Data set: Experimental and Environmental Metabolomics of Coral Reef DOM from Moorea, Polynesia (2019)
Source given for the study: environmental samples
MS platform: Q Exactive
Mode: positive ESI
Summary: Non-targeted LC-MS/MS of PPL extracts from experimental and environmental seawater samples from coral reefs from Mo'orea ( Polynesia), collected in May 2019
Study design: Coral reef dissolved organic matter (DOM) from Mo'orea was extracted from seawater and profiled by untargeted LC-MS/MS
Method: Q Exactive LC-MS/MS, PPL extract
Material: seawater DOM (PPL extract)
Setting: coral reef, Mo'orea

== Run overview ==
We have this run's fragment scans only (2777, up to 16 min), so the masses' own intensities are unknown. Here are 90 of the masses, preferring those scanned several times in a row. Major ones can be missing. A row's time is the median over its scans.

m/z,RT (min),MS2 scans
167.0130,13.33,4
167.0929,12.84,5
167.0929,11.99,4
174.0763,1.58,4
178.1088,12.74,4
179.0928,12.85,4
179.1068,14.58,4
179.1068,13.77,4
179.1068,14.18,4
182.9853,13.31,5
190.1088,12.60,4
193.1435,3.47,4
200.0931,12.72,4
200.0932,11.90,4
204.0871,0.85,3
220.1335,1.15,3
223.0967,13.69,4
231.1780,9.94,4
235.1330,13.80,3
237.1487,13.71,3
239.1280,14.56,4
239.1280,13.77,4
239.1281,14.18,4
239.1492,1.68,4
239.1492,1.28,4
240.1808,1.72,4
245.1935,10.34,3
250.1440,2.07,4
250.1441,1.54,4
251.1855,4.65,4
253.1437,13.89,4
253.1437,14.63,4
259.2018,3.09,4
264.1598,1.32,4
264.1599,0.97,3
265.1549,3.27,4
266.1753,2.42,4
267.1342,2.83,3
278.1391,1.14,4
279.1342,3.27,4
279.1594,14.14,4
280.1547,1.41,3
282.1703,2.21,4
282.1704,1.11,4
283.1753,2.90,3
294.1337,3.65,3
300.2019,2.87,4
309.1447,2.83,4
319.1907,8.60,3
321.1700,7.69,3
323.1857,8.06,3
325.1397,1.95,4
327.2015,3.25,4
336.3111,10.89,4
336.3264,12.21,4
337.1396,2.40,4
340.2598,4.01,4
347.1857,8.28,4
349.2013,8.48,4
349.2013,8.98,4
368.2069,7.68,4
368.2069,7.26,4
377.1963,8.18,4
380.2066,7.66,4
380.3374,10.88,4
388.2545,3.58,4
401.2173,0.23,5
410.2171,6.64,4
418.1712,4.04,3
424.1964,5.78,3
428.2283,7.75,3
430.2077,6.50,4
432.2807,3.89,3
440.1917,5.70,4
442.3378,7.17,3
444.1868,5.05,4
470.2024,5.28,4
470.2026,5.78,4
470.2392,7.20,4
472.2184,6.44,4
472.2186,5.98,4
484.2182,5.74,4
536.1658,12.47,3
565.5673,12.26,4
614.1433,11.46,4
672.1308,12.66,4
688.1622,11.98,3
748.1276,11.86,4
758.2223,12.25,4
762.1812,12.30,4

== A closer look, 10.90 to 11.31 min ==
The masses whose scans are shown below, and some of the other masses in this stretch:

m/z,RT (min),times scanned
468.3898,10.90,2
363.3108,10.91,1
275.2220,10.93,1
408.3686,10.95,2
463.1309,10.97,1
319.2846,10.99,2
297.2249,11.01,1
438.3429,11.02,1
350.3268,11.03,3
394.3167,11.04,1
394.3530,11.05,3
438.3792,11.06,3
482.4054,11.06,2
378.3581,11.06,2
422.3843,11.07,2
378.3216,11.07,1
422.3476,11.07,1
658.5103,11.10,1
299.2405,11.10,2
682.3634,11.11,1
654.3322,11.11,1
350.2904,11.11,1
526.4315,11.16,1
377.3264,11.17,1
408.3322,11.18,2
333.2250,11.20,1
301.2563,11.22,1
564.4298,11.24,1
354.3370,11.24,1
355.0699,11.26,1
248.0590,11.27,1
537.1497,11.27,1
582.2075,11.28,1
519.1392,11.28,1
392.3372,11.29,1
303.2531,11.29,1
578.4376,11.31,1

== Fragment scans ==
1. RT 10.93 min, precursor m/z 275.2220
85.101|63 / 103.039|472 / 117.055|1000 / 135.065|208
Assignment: Ion C15H31O4+, likely [M+H]+ of C15H30O4; structure open. Estimated probability 0.99.
Assigned peaks: 135.065: C5H11O4+; 117.055: C5H9O3+; 103.039: C4H7O3+; 85.101: C6H13+

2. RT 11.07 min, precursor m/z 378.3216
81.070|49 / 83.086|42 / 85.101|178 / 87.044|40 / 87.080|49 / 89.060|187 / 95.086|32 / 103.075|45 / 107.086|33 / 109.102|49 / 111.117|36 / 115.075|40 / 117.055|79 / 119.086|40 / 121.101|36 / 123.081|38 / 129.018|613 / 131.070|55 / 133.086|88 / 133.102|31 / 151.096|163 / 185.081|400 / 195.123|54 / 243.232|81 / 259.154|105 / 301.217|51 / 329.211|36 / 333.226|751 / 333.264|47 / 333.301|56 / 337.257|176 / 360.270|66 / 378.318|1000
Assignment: Low-mass fragments fit 151.096 C6H15O4+, 133.086 C6H13O3+, 131.070 C6H11O3+, 129.018 C5H5O4+, 119.086 C9H11+, 117.055 C5H9O3+, 115.075 C6H11O2+, 109.102 C8H13+, 103.075 C5H11O2+, 89.060 C4H9O2+, 87.080 C5H11O+, 87.044 C4H7O2+, 85.101 C6H13+, 83.086 C6H11+, 81.070 C6H9+. Often a marker: 89.060 (polyethylene glycol unit); isomers are possible.

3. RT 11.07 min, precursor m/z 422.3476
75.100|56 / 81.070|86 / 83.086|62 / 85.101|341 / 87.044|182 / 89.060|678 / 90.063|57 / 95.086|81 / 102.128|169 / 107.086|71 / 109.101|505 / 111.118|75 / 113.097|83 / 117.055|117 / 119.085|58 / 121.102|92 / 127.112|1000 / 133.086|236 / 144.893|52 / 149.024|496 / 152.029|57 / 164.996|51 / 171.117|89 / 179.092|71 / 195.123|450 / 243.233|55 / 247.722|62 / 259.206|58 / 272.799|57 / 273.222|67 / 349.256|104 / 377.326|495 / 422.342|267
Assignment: Best ion formula, uncertain: C22H48NO6+. Estimated probability 0.54.
Candidates for C22H44O6 [M+NH4]+, with the chance of each: 2-decyl-1,4,7,10,13,16-hexaoxacyclooctadecane, CCCCCCCCCCC1COCCOCCOCCOCCOCCO1, p=0.05; 2-[2-[2-(2-hydroxyethoxy)ethoxy]ethoxy]ethyl tetradecanoate, CCCCCCCCCCCCCC(=O)OCCOCCOCCOCCO, p=0.05; not listed, p=0.90
Assigned peaks: 377.326: C21H45O5+; 243.233: C15H31O2+; 195.123: C8H19O5+; 179.092: C7H15O5+; 171.117: C13H15+; 127.112: C8H15O+; 121.102: C9H13+; 119.085: C9H11+; 117.055: C5H9O3+; 113.097: C7H13O+; 111.118: C8H15+; 109.101: C8H13+; 107.086: C8H11+; 102.128: C6H16N+; 95.086: C7H11+; 87.044: C4H7O2+; 85.101: C6H13+; 83.086: C6H11+; 81.070: C6H9+

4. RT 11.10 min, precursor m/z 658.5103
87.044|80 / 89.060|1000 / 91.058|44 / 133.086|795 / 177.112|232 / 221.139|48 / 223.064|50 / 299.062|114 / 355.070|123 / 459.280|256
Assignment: Ion C33H72NO11+, likely [M+NH4]+ of C33H68O11; structure open. Estimated probability 0.76.
Candidates for C33H68O11 [M+NH4]+, with the chance of each: C13-Alcohol-10-ethoxylate, CCCCCCCCCCCCCOCCOCCOCCOCCOCCOCCOCCOCCOCCOCCO, p=0.23; CCCCCCCCCCCC(C)OCCOCCOCCOCCOCCOCCOCCOCCOCCOCCO, p=0.20; CC(C)CCCCCCCCCCOCCOCCOCCOCCOCCOCCOCCOCCOCCOCCO, p=0.05; not listed, p=0.52
Assigned peaks: 459.280: C20H43O11+; 221.139: C10H21O5+; 177.112: C8H17O4+; 133.086: C6H13O3+; 89.060: C4H9O2+; 87.044: C4H7O2+

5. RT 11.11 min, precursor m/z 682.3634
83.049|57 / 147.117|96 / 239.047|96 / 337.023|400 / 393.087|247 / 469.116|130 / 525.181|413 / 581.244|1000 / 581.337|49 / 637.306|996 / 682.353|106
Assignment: Losses from the precursor: C2H7N to 637.306. Low-mass fragments fit 147.117 C11H15+, 83.049 C5H7O+.

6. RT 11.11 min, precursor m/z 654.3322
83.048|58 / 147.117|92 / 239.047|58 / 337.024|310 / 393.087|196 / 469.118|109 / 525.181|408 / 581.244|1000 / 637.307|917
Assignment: Tentatively CC(C)(C)c1ccc(OP2(=O)OCC3(CO2)COP(=O)(Oc2ccc(C(C)(C)C)cc2C(C)(C)C)OC3)c(C(C)(C)C)c1 (C33H50O8P2, [M+NH4]+). Estimated probability 0.66. Class: Organic phosphoric acids and derivatives.
Candidates for C33H50O8P2 [M+NH4]+, with the chance of each: CC(C)(C)c1ccc(OP2(=O)OCC3(CO2)COP(=O)(Oc2ccc(C(C)(C)C)cc2C(C)(C)C)OC3)c(C(C)(C)C)c1, p=0.66; not listed, p=0.34
Assigned peaks: 637.307: C33H51O8P2+; 581.244: C29H43O8P2+; 525.181: C25H35O8P2+; 469.118: C21H27O8P2+; 393.087: C15H23O8P2+; 337.024: C11H15O8P2+; 239.047: C11H12O4P+; 147.117: C11H15+; 83.048: C5H7O+

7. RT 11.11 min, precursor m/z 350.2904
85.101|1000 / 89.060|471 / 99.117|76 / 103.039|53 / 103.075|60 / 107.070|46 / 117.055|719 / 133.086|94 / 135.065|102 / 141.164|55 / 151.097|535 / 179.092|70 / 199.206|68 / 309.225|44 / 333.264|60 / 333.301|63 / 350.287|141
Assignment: Ion C18H40NO5+, likely [M+NH4]+ of C18H36O5; structure open. Estimated probability 0.94. Class: Carboxylic acids and derivatives.
Candidates for C18H36O5 [M+NH4]+, with the chance of each: CCCCCCCCCCCOCCOCCOCC(=O)OC (in silico), p=0.08; CCCCCCCCCCCOCCOCCOCCOC=O (in silico), p=0.04; not listed, p=0.88
Assigned peaks: 350.287: C18H40NO5+ precursor; 333.264: C18H37O5+; 199.206: C13H27O+; 179.092: C7H15O5+; 151.097: C6H15O4+; 141.164: C10H21+; 135.065: C5H11O4+; 117.055: C5H9O3+; 107.070: C4H11O3+; 103.075: C5H11O2+; 103.039: C4H7O3+; 99.117: C7H15+; 85.101: C6H13+

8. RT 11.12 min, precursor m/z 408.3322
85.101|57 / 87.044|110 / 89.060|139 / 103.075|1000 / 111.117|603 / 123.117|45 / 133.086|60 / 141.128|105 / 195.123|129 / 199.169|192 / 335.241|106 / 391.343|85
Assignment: Best ion formula, uncertain: C21H46NO6+. Estimated probability 0.67.
Assigned peaks: 199.169: C12H23O2+; 195.123: C8H19O5+; 141.128: C9H17O+; 123.117: C9H15+; 111.117: C8H15+; 103.075: C5H11O2+; 87.044: C4H7O2+; 85.101: C6H13+

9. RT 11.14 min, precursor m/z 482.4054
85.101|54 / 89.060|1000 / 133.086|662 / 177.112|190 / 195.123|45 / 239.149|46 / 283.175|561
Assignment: Ion C25H56NO7+, likely [M+NH4]+ of C25H52O7; structure open. Estimated probability 0.89.
Candidates for C25H52O7 [M+NH4]+, with the chance of each: CCCCCCCCCCCCCOCCOCCOCCOCCOCCOCCO, p=0.27; CCCCCCCCCCCC(C)OCCOCCOCCOCCOCCOCCO (in silico), p=0.08; not listed, p=0.65
Assigned peaks: 283.175: C12H27O7+; 239.149: C10H23O6+; 195.123: C8H19O5+; 85.101: C6H13+

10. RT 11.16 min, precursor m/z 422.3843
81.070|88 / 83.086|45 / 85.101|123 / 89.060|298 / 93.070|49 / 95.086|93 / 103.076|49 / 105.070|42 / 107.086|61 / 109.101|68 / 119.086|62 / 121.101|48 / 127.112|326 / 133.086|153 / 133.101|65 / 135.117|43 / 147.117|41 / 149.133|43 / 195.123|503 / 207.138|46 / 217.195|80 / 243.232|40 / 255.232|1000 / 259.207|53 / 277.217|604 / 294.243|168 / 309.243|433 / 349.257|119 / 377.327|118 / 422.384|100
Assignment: Best ion formula, uncertain: C23H52NO5+. Much of the strong signal is not assigned to this ion.

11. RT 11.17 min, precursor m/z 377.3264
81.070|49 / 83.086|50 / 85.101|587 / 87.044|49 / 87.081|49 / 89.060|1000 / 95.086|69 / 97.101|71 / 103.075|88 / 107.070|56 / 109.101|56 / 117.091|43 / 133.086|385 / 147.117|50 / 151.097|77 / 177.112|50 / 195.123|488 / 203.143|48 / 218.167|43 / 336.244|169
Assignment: Tentatively 2-[2-[2-(2-tridecoxyethoxy)ethoxy]ethoxy]ethanol, CCCCCCCCCCCCCOCCOCCOCCOCCO or a related isomer (C21H44O5, [M+H]+). Estimated probability 0.60.
Assigned peaks: 195.123: C8H19O5+; 151.097: C6H15O4+; 147.117: C11H15+; 117.091: C6H13O2+; 109.101: C8H13+; 107.070: C4H11O3+; 103.075: C5H11O2+; 97.101: C7H13+; 95.086: C7H11+; 87.081: C5H11O+; 87.044: C4H7O2+; 85.101: C6H13+; 83.086: C6H11+; 81.070: C6H9+

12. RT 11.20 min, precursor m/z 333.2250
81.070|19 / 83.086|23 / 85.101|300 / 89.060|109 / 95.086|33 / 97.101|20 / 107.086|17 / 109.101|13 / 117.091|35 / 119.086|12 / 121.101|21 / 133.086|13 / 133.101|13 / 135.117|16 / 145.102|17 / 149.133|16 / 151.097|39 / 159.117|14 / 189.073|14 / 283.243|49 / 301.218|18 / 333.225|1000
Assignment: Low-mass fragments fit 151.097 C6H15O4+, 145.102 C11H13+, 135.117 C10H15+, 121.101 C9H13+, 117.091 C6H13O2+, 107.086 C8H11+, 97.101 C7H13+, 95.086 C7H11+, 89.060 C4H9O2+, 85.101 C6H13+, 83.086 C6H11+, 81.070 C6H9+. Often a marker: 89.060 (polyethylene glycol unit); isomers are possible.

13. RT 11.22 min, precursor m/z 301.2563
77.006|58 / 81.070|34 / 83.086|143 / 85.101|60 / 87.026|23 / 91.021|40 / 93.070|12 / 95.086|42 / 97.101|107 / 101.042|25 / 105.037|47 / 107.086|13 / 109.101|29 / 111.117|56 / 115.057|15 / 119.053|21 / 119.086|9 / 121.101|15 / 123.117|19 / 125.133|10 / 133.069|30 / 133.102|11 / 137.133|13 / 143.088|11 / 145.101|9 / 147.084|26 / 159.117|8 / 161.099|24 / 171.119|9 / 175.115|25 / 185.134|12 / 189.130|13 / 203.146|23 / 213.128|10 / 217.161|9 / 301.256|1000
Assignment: Ion C18H37OS+, likely [M+H]+ of C18H36OS; structure open. Estimated probability 0.75.
Assigned peaks: 301.256: C18H37OS+ precursor; 217.161: C12H25OS+; 203.146: C11H23OS+; 189.130: C10H21OS+; 175.115: C9H19OS+; 161.099: C8H17OS+; 147.084: C7H15OS+; 137.133: C10H17+; 133.069: C6H13OS+; 125.133: C9H17+; 123.117: C9H15+; 121.101: C9H13+; 119.053: C5H11OS+; 115.057: C6H11S+; 111.117: C8H15+; 109.101: C8H13+; 107.086: C8H11+; 105.037: C4H9OS+; 101.042: C5H9S+; 97.101: C7H13+; 95.086: C7H11+; 93.070: C7H9+; 91.021: C3H7OS+; 87.026: C4H7S+; 85.101: C6H13+; 83.086: C6H11+; 81.070: C6H9+; 77.006: C2H5OS+

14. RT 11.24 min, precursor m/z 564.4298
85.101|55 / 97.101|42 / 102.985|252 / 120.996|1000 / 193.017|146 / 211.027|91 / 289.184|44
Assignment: Ion C30H62NO6S+, likely [M+NH4]+ of C30H58O6S; structure open. Estimated probability 0.83.
Candidates for C30H58O6S [M+NH4]+, with the chance of each: Propanoic acid, 3,3'-sulfonylbis-, didodecyl ester, CCCCCCCCCCCCOC(=O)CCS(=O)(=O)CCC(=O)OCCCCCCCCCCCC, p=0.46; not listed, p=0.54
Assigned peaks: 289.184: C15H29O3S+; 211.027: C6H11O6S+; 193.017: C6H9O5S+; 120.996: C3H5O3S+; 102.985: C3H3O2S+; 97.101: C7H13+; 85.101: C6H13+

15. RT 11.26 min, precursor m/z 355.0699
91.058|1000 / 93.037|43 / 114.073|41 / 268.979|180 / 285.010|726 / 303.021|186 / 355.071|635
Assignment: Likely siloxane background ion. Estimated probability 0.95.

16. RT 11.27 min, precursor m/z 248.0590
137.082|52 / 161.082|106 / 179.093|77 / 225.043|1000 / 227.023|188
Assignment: Low-mass fragments fit 161.082 C8H9N4+.

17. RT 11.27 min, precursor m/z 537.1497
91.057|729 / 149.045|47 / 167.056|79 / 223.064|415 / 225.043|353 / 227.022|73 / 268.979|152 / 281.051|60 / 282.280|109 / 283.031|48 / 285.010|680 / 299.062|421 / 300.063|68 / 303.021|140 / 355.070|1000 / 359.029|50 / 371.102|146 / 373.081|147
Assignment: Likely siloxane background ion. Estimated probability 0.95.

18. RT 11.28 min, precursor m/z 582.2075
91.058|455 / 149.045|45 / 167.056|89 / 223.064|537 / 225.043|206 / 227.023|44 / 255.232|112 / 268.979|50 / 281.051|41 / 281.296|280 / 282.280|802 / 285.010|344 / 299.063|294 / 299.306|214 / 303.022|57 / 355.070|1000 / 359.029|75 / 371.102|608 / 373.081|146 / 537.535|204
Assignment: Likely siloxane background ion. Estimated probability 0.95.

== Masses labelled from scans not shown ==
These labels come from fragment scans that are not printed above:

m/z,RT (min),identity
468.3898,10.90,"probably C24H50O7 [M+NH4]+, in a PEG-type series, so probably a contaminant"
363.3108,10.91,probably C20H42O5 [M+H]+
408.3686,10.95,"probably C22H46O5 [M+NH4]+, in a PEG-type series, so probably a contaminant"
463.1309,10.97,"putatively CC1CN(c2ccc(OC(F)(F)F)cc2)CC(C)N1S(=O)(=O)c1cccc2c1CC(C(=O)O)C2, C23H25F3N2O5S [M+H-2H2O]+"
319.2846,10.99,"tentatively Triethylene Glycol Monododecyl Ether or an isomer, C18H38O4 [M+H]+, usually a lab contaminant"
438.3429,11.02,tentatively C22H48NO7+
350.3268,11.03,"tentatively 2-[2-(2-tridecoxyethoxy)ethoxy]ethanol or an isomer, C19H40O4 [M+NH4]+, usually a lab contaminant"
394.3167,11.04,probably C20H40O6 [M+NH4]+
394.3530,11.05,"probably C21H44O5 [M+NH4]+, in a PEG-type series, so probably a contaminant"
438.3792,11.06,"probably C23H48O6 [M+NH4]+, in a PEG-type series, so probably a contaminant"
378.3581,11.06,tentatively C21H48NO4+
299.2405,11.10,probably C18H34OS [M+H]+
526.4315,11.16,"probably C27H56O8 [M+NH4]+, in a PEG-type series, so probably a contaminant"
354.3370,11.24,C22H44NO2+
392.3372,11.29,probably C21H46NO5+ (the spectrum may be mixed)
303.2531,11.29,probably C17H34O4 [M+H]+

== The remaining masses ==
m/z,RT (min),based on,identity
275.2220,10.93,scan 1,probably C15H30O4 [M+H]+
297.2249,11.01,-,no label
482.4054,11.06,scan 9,"probably C25H52O7 [M+NH4]+, in a PEG-type series, so probably a contaminant"
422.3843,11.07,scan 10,tentatively C23H52NO5+ (the spectrum may be mixed)
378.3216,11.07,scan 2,no label
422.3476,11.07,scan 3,tentatively C22H48NO6+
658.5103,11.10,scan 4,probably C33H68O11 [M+NH4]+
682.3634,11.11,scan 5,no label
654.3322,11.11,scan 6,"tentatively CC(C)(C)c1ccc(OP2(=O)OCC3(CO2)COP(=O)(Oc2ccc(C(C)(C)C)cc2C(C)(C)C)OC3)c(C(C)(C)C)c1, C33H50O8P2 [M+NH4]+, usually a lab contaminant"
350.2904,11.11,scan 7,probably C18H36O5 [M+NH4]+
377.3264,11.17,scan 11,"tentatively 2-[2-[2-(2-tridecoxyethoxy)ethoxy]ethoxy]ethanol or an isomer, C21H44O5 [M+H]+, usually a lab contaminant"
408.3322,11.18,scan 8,tentatively C21H46NO6+
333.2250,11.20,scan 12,no label
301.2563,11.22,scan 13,probably C18H36OS [M+H]+
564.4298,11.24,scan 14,probably C30H58O6S [M+NH4]+
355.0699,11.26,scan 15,probably a siloxane background ion
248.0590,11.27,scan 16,no label
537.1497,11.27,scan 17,probably a siloxane background ion
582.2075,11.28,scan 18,probably a siloxane background ion
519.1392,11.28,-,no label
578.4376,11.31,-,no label